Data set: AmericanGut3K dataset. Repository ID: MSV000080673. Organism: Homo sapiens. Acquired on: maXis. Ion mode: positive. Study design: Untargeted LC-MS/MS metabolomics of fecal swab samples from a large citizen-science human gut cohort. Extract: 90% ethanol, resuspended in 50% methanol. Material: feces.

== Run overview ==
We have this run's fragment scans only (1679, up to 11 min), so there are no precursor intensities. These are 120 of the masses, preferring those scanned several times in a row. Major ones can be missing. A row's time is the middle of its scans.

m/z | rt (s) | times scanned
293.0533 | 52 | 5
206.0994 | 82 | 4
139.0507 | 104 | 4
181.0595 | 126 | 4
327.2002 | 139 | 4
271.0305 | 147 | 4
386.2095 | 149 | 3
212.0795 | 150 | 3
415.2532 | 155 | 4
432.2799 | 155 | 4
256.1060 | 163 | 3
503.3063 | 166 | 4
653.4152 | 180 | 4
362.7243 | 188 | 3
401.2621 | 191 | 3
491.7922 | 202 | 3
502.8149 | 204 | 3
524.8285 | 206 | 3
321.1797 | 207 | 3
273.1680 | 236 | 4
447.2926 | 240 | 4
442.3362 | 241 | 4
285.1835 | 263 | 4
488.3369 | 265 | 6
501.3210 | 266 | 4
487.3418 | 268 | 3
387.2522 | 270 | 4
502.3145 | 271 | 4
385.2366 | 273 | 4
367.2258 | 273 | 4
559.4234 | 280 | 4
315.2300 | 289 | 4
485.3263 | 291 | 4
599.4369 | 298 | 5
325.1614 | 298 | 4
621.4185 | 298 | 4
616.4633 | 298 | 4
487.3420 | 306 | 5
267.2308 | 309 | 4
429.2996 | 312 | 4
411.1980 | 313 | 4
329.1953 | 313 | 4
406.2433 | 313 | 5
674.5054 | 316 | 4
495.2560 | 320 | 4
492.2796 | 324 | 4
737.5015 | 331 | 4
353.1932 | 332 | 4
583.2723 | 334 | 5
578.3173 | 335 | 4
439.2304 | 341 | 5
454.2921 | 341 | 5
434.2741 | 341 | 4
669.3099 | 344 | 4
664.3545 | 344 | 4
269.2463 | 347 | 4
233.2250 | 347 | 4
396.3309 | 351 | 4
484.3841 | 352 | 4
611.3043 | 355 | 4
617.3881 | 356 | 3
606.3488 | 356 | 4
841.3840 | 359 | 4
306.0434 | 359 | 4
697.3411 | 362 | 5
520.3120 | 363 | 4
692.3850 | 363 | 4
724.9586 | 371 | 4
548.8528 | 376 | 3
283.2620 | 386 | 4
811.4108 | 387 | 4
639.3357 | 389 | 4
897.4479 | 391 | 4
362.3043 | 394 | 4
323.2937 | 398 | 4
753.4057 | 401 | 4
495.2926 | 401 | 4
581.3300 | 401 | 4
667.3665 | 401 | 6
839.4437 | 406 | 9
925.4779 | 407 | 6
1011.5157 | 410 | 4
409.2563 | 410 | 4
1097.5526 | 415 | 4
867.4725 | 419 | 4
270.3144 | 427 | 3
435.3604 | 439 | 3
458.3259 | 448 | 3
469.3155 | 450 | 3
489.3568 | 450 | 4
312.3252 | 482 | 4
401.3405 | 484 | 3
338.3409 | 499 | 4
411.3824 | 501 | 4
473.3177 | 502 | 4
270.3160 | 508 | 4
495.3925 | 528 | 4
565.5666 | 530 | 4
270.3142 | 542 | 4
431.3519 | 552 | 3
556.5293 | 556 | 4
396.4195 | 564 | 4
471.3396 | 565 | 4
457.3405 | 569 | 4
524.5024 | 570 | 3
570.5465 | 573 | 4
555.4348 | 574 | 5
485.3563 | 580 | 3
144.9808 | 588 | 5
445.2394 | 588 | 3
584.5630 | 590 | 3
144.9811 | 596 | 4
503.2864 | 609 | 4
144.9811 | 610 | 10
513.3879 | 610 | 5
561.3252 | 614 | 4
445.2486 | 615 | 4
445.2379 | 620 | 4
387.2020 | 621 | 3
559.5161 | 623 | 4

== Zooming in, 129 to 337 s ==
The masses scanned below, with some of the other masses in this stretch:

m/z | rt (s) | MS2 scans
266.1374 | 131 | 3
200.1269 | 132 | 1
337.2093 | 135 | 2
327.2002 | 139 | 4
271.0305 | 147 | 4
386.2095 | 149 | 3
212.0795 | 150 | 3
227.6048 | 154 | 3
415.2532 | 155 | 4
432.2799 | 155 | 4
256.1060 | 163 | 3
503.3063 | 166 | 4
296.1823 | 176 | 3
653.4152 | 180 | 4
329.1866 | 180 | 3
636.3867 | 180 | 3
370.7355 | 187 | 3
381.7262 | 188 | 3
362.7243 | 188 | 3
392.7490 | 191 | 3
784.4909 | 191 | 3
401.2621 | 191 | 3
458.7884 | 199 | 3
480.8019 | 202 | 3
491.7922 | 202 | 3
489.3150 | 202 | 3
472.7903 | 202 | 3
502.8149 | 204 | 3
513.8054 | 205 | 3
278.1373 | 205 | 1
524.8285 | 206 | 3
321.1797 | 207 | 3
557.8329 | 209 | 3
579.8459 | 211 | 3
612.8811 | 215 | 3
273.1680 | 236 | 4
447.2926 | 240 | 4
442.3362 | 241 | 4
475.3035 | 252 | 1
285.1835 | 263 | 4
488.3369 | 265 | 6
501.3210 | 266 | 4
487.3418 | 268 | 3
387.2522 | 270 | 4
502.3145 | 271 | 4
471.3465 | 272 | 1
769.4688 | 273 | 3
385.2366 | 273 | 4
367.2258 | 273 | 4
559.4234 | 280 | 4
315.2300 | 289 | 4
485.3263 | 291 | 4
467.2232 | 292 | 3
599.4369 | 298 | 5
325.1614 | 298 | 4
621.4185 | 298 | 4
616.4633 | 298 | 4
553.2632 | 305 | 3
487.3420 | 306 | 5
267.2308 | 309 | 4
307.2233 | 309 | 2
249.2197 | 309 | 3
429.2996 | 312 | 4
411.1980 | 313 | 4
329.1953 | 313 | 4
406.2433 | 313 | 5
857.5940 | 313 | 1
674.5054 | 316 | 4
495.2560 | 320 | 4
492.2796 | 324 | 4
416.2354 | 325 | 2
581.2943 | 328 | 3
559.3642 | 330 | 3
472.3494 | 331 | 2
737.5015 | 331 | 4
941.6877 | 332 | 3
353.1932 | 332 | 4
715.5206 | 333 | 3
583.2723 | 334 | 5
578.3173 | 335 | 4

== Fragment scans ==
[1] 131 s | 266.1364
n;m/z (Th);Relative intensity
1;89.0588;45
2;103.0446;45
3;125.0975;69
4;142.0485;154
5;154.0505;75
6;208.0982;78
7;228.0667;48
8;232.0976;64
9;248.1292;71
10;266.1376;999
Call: Low-mass fragments fit 89.0588 C4H9O2+.

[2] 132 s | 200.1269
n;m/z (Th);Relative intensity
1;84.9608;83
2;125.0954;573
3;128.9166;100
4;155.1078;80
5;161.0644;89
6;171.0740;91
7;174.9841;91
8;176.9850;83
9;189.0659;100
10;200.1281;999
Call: Mass differences fit C2H5NO2 to 125.0954.

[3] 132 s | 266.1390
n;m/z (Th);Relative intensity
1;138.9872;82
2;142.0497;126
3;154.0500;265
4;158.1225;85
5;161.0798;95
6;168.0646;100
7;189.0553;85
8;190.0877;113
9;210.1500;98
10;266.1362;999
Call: Composition C14H20NO4+; not identified further. A better scan would help confirm this.

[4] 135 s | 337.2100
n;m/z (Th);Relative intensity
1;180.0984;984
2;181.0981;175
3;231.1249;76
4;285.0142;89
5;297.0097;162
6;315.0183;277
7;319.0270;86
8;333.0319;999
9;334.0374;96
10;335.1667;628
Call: Composition C16H30N2NaO4+; not identified further. A better scan would help confirm this. Much of the strong signal is not assigned to this ion.

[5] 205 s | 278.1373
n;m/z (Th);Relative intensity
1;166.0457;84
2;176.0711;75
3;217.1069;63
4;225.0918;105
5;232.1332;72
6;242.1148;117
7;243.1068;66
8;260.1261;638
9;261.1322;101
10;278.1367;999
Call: Formula candidates: C15H20NO4+, score 0.89. Top candidate: [M+H]+ of C15H19NO4. Under C15H20NO4+: assigned product ions: 260.1261 C15H18NO3+, 232.1332 C14H18NO2+, 225.0918 C15H13O2+, 176.0711 C10H10NO2+. Mass differences fit H2O to 260.1261, 2 H2O to 242.1148.

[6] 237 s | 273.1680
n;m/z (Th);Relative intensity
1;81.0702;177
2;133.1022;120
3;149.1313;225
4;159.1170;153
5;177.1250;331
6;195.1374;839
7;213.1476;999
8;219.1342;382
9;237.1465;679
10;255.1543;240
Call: Formula candidates: C14H25O5+, score 0.63; C12H26NaO5+, score 0.14. Top candidate: [M+H]+ of C14H24O5. Under C14H25O5+: fragments: 237.1465 C14H21O3+, 213.1476 C12H21O3+, 195.1374 C12H19O2+, 159.1170 C12H15+, 149.1313 C11H17+, 81.0702 C6H9+. Mass differences fit 2 H2O to 237.1465, C2H4O2 to 213.1476.

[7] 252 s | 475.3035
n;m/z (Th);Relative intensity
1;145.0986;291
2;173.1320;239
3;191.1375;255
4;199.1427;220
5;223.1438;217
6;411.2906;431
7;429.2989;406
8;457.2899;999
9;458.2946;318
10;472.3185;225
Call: Mass differences fit CH2O2 to 429.2989. Low-mass fragments fit 173.1320 C13H17+.

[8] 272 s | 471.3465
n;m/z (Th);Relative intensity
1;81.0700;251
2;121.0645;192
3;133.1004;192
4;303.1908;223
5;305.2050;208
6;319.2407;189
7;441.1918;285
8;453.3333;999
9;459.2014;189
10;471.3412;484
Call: Composition C30H47O4+; not identified further.

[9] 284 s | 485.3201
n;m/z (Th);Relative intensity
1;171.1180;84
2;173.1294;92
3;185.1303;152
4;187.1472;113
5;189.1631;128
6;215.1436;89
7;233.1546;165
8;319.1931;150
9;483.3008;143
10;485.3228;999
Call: Unknown.

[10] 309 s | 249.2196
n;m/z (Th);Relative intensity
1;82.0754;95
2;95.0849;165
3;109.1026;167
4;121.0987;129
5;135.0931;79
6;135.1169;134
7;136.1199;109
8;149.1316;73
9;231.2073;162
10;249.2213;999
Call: Composition C17H29O+; not identified further. A better scan would help confirm this.

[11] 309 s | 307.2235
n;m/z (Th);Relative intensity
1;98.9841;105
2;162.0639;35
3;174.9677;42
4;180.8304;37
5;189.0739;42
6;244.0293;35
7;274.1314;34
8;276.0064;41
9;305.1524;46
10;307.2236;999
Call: Composition C17H32NaO3+; not identified further. Another ion of the same compound would help confirm this.

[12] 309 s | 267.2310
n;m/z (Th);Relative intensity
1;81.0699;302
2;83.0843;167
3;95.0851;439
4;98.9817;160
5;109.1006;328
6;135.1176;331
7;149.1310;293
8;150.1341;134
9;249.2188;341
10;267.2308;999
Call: Tentative composition C17H31O2+. A better scan would help confirm this.

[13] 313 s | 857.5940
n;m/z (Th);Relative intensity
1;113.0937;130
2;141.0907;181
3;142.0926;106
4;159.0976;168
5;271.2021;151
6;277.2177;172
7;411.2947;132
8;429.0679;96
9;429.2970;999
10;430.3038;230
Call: Ion C54H81O8+, likely [2M+H]+ of C27H40O4; structure open. Another ion of the same compound would help confirm this.
Peak formulas, by exact mass:
  m/z 141.0907 C8H13O2+
  m/z 411.2947 C20H43O8+
  m/z 429.2970 C27H41O4+

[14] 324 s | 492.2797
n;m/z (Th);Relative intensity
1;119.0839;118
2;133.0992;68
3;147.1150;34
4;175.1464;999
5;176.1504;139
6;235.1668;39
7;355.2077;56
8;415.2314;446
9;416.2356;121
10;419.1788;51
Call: Composition C23H42NO10+; not identified further. A better scan would help confirm this.

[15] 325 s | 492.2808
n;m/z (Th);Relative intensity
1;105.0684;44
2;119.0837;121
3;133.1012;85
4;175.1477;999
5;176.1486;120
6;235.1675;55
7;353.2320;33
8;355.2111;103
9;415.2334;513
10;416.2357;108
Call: Ion C23H42NO10+, likely [M+NH4]+ of C23H38O10; structure open.
Peak formulas, by exact mass:
  m/z 133.1012 C10H13+
  m/z 175.1477 C13H19+
  m/z 235.1675 C15H23O2+
  m/z 355.2111 C19H31O6+
  m/z 415.2334 C21H35O8+
Ranked candidates for C23H38O10 [M+NH4]+:
  (4,6,7,9-tetraacetyloxy-5-propyldecan-2-yl) acetate, CCCC(C(CC(C)OC(C)=O)OC(C)=O)C(OC(C)=O)C(CC(C)OC(C)=O)OC(C)=O (0.09)
  CCCC(CC(CC(CC(CC(C)OC(C)=O)OC(C)=O)OC(C)=O)OC(C)=O)OC(C)=O (in silico) (0.05)
  none of these (0.86)

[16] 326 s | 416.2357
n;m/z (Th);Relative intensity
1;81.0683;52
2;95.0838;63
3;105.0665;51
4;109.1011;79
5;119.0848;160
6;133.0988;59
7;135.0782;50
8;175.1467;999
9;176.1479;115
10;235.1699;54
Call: Ion C23H34N3O2S+, likely [M+H]+ of C23H33N3O2S; structure open.
Peak formulas, by exact mass:
  m/z 105.0665 C3H9N2O2+
  m/z 109.1011 C8H13+
  m/z 119.0848 C9H11+
  m/z 175.1467 C13H19+
  m/z 235.1699 C15H23O2+
Ranked candidates for C23H33N3O2S [M+H]+:
  Cc1cc(C(C)(C)C)cc(C)c1CN1CCN(c2ccc(S(N)(=O)=O)cc2)CC1 (0.53)
  none of these (0.47)

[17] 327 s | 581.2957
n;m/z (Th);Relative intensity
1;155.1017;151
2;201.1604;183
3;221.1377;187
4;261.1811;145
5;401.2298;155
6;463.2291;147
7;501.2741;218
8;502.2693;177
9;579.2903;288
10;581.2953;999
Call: Tentative composition C30H45O11+. A better scan would help confirm this.

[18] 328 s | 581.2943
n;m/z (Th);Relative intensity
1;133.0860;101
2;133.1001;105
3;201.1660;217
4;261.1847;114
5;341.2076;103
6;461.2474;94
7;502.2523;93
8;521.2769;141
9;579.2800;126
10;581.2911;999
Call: Tentative composition C30H45O11+. A better scan would help confirm this.

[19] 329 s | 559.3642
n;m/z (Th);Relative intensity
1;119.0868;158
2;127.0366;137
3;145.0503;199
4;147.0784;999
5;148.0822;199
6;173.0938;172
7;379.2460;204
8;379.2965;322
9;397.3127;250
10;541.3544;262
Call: Mass differences fit H2O to 541.3544, C6H10O5 to 397.3127.

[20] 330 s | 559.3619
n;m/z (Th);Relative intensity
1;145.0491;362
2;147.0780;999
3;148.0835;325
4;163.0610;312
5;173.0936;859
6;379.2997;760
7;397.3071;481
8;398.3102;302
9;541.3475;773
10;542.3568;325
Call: Mass differences fit C6H10O5 to 397.3071, C6H12O6 to 379.2997.

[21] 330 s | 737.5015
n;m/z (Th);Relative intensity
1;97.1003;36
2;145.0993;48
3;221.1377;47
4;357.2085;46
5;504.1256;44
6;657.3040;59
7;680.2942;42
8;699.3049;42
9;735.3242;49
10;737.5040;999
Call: Tentative composition C36H74NaO13+. Another ion of the same compound would help confirm this.

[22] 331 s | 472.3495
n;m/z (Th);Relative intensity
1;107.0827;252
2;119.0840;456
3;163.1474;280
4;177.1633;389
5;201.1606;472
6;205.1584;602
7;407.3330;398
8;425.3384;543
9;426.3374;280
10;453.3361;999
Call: Low-mass fragments fit 163.1474 C12H19+.

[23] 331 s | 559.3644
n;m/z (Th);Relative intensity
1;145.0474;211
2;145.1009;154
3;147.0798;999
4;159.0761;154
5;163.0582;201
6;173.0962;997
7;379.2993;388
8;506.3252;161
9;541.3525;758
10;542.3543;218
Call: Tentative composition C33H51O7+.
Peak formulas, by exact mass:
  m/z 145.1009 C11H13+
  m/z 147.0798 C10H11O+
  m/z 173.0962 C12H13O+
  m/z 379.2993 C27H39O+
  m/z 506.3252 C29H46O7+•
  m/z 541.3525 C33H49O6+
Ranked candidates for C33H50O7 [M+H]+:
  Milbemycin beta2, CCC1OC2(CCC1C)CC1CC(CC=C(C)CC(C)C=CC=C(CO)C3(O)CC(OC)C(C)=CC3C(=O)O1)O2 (0.10)
  none of these (0.90)

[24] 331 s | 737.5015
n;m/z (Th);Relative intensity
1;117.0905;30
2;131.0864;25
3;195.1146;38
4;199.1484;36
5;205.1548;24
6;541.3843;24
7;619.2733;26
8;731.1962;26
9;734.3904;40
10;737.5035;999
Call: Composition C36H74NaO13+; not identified further. Another ion of the same compound would help confirm this.

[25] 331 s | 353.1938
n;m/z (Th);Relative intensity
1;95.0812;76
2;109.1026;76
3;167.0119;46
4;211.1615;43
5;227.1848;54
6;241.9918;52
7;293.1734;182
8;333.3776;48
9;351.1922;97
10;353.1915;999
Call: Tentative composition C17H30NaO6+.

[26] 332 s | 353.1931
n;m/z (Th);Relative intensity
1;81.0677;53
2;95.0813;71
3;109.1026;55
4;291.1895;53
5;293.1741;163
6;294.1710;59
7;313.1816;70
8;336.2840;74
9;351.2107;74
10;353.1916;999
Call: Tentative composition C17H30NaO6+.

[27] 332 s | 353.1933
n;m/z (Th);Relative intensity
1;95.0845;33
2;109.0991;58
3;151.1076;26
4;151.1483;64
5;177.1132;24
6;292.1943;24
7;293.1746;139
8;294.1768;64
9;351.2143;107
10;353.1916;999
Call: Tentative composition C17H30NaO6+.
Peak formulas, by exact mass:
  m/z 95.0845 C7H11+
  m/z 151.1483 C11H19+
  m/z 293.1746 C17H25O4+
  m/z 353.1916 C17H30NaO6+ (precursor)

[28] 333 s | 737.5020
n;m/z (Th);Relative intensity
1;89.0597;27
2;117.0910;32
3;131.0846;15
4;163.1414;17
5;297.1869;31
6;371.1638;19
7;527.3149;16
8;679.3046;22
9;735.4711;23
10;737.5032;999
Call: Composition C36H74NaO13+; not identified further. Another ion of the same compound would help confirm this.

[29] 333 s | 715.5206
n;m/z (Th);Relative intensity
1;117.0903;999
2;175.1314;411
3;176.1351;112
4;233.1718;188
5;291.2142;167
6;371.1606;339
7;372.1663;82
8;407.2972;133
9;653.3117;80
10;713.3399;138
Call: [M+H]+ of C36H74O13; best candidate, uncertain: PPG (12), CC(O)COC(C)COC(C)COC(C)COC(C)COC(C)COC(C)COC(C)COC(C)COC(C)COC(C)COC(C)CO. Class: Organooxygen compounds.
Peak formulas, by exact mass:
  m/z 117.0903 C6H13O2+
  m/z 175.1314 C9H19O3+
  m/z 291.2142 C15H31O5+
  m/z 407.2972 C21H43O7+
Ranked candidates for C36H74O13 [M+H]+:
  PPG (12), CC(O)COC(C)COC(C)COC(C)COC(C)COC(C)COC(C)COC(C)COC(C)COC(C)COC(C)COC(C)CO (0.63)
  none of these (0.37)

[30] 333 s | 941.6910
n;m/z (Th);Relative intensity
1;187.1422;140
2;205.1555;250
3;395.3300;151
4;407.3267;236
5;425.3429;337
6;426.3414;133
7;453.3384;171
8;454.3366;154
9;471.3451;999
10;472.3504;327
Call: Tentative composition C60H93O8+. A better scan would help confirm this.
Peak formulas, by exact mass:
  m/z 395.3300 C28H43O+
  m/z 425.3429 C29H45O2+
  m/z 453.3384 C23H49O8+
  m/z 471.3451 C30H47O4+

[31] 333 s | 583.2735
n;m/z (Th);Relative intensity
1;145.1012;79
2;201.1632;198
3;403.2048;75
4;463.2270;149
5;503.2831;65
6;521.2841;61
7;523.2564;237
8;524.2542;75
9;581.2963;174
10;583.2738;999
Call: Tentative composition C27H44NaO12+. A better scan would help confirm this.

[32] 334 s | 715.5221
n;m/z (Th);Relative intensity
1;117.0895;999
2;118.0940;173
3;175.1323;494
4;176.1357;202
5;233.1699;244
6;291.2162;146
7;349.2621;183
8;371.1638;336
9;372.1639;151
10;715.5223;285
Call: Composition C36H75O13+; not identified further.

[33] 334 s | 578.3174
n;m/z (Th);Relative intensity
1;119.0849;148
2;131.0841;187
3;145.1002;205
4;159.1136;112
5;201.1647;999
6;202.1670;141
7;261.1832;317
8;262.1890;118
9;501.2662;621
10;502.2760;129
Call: Tentative composition C27H48NO12+.
Peak formulas, by exact mass:
  m/z 119.0849 C9H11+
  m/z 145.1002 C11H13+
  m/z 201.1647 C15H21+
  m/z 261.1832 C17H25O2+
  m/z 501.2662 C25H41O10+
  m/z 502.2760 C25H42O10+•

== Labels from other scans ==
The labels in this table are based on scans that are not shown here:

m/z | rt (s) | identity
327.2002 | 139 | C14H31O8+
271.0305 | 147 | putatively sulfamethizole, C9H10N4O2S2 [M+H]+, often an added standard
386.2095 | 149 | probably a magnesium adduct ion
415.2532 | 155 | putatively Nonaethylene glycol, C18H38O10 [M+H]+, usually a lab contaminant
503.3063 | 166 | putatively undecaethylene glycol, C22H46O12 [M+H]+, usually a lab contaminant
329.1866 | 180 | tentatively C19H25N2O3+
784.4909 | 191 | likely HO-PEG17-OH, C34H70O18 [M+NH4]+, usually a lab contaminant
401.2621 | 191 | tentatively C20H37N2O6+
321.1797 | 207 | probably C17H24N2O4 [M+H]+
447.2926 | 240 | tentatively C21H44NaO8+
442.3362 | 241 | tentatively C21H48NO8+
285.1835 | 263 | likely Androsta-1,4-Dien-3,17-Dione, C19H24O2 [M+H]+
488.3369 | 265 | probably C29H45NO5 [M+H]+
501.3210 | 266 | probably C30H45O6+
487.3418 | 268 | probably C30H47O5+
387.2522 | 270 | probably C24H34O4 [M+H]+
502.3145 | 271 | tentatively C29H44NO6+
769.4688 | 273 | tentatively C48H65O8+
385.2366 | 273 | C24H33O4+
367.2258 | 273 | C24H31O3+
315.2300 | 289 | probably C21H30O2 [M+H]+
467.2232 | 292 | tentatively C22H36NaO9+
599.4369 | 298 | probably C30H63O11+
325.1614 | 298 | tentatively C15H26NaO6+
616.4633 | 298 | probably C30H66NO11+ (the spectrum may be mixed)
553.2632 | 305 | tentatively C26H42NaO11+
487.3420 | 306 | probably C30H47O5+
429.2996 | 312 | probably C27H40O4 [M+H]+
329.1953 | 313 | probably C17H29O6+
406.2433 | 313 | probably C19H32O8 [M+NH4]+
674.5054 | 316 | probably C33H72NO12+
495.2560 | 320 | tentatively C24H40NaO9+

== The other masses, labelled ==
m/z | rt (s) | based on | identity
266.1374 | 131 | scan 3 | probably C14H20NO4+
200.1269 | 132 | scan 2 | unknown
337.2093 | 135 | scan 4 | probably C16H30N2NaO4+ (the spectrum may be mixed)
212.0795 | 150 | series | likely an ethoxylated polymer, in a series 44.026 Da apart in neutral mass
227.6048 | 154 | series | likely an ethoxylated polymer, in a series 44.026 Da apart in neutral mass
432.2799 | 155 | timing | probably [M+NH4]+ of the molecule that gives 415.2532 (putatively Nonaethylene glycol), usually a lab contaminant
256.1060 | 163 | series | likely an ethoxylated polymer, in a series 44.026 Da apart in neutral mass
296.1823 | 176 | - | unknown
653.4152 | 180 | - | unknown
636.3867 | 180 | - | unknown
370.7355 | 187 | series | likely an ethoxylated polymer, in a series 44.026 Da apart in neutral mass
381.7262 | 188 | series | likely an ethoxylated polymer, in a series 44.026 Da apart in neutral mass
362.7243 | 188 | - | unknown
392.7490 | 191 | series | likely an ethoxylated polymer, in a series 44.026 Da apart in neutral mass
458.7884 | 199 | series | likely an ethoxylated polymer, in a series 44.026 Da apart in neutral mass
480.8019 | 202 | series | likely an ethoxylated polymer, in a series 44.026 Da apart in neutral mass
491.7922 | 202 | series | likely an ethoxylated polymer, in a series 44.026 Da apart in neutral mass
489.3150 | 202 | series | likely an ethoxylated polymer, in a series 44.026 Da apart in neutral mass
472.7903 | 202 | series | likely an ethoxylated polymer, in a series 44.026 Da apart in neutral mass
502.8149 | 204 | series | likely an ethoxylated polymer, in a series 44.026 Da apart in neutral mass
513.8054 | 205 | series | likely an ethoxylated polymer, in a series 44.026 Da apart in neutral mass
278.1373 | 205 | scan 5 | unknown
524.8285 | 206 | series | likely an ethoxylated polymer, in a series 44.026 Da apart in neutral mass
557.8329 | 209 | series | likely an ethoxylated polymer, in a series 44.026 Da apart in neutral mass
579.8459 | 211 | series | likely an ethoxylated polymer, in a series 44.026 Da apart in neutral mass
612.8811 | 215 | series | likely an ethoxylated polymer, in a series 44.026 Da apart in neutral mass
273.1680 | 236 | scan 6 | unknown
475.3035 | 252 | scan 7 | unknown
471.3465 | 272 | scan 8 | probably C30H47O4+
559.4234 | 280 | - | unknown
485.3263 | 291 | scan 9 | unknown
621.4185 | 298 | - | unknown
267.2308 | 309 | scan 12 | tentatively C17H31O2+
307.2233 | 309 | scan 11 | probably C17H32NaO3+
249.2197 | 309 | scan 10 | probably C17H29O+
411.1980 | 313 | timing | probably [M+Na]+ of the molecule that gives 406.2433 (C19H32O8)
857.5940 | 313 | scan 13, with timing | probably [2M+H]+ of the molecule that gives 429.2996 (C27H40O4)
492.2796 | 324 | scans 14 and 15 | probably C23H38O10 [M+NH4]+
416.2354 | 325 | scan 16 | probably C23H33N3O2S [M+H]+
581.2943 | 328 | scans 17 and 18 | tentatively C30H45O11+
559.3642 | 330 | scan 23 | tentatively C33H51O7+
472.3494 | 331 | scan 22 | unknown
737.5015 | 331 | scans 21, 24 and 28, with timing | probably [M+Na]+ of the molecule that gives 715.5206 (tentatively PPG (12)), usually a lab contaminant
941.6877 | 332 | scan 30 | tentatively C60H93O8+
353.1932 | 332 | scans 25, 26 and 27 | tentatively C17H30NaO6+
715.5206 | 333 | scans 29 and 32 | tentatively PPG (12), C36H74O13 [M+H]+, usually a lab contaminant
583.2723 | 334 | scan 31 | tentatively C27H44NaO12+
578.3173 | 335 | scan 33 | tentatively C27H48NO12+

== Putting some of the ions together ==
- At 155 s, 2 masses probably come from one molecule, putatively Nonaethylene glycol (C18H38O10), usually a lab contaminant: 415.2532 [M+H]+ and 432.2799 [M+NH4]+.
- At 312 s, 2 masses probably come from one molecule, C27H40O4: 429.2996 [M+H]+ and 857.5940 [2M+H]+.
- At 313 s, 2 masses probably come from one molecule, C19H32O8: 406.2433 [M+NH4]+ and 411.1980 [M+Na]+.
- At 333 s, 2 masses probably come from one molecule, tentatively PPG (12) (C36H74O13), usually a lab contaminant: 715.5206 [M+H]+ and 737.5015 [M+Na]+.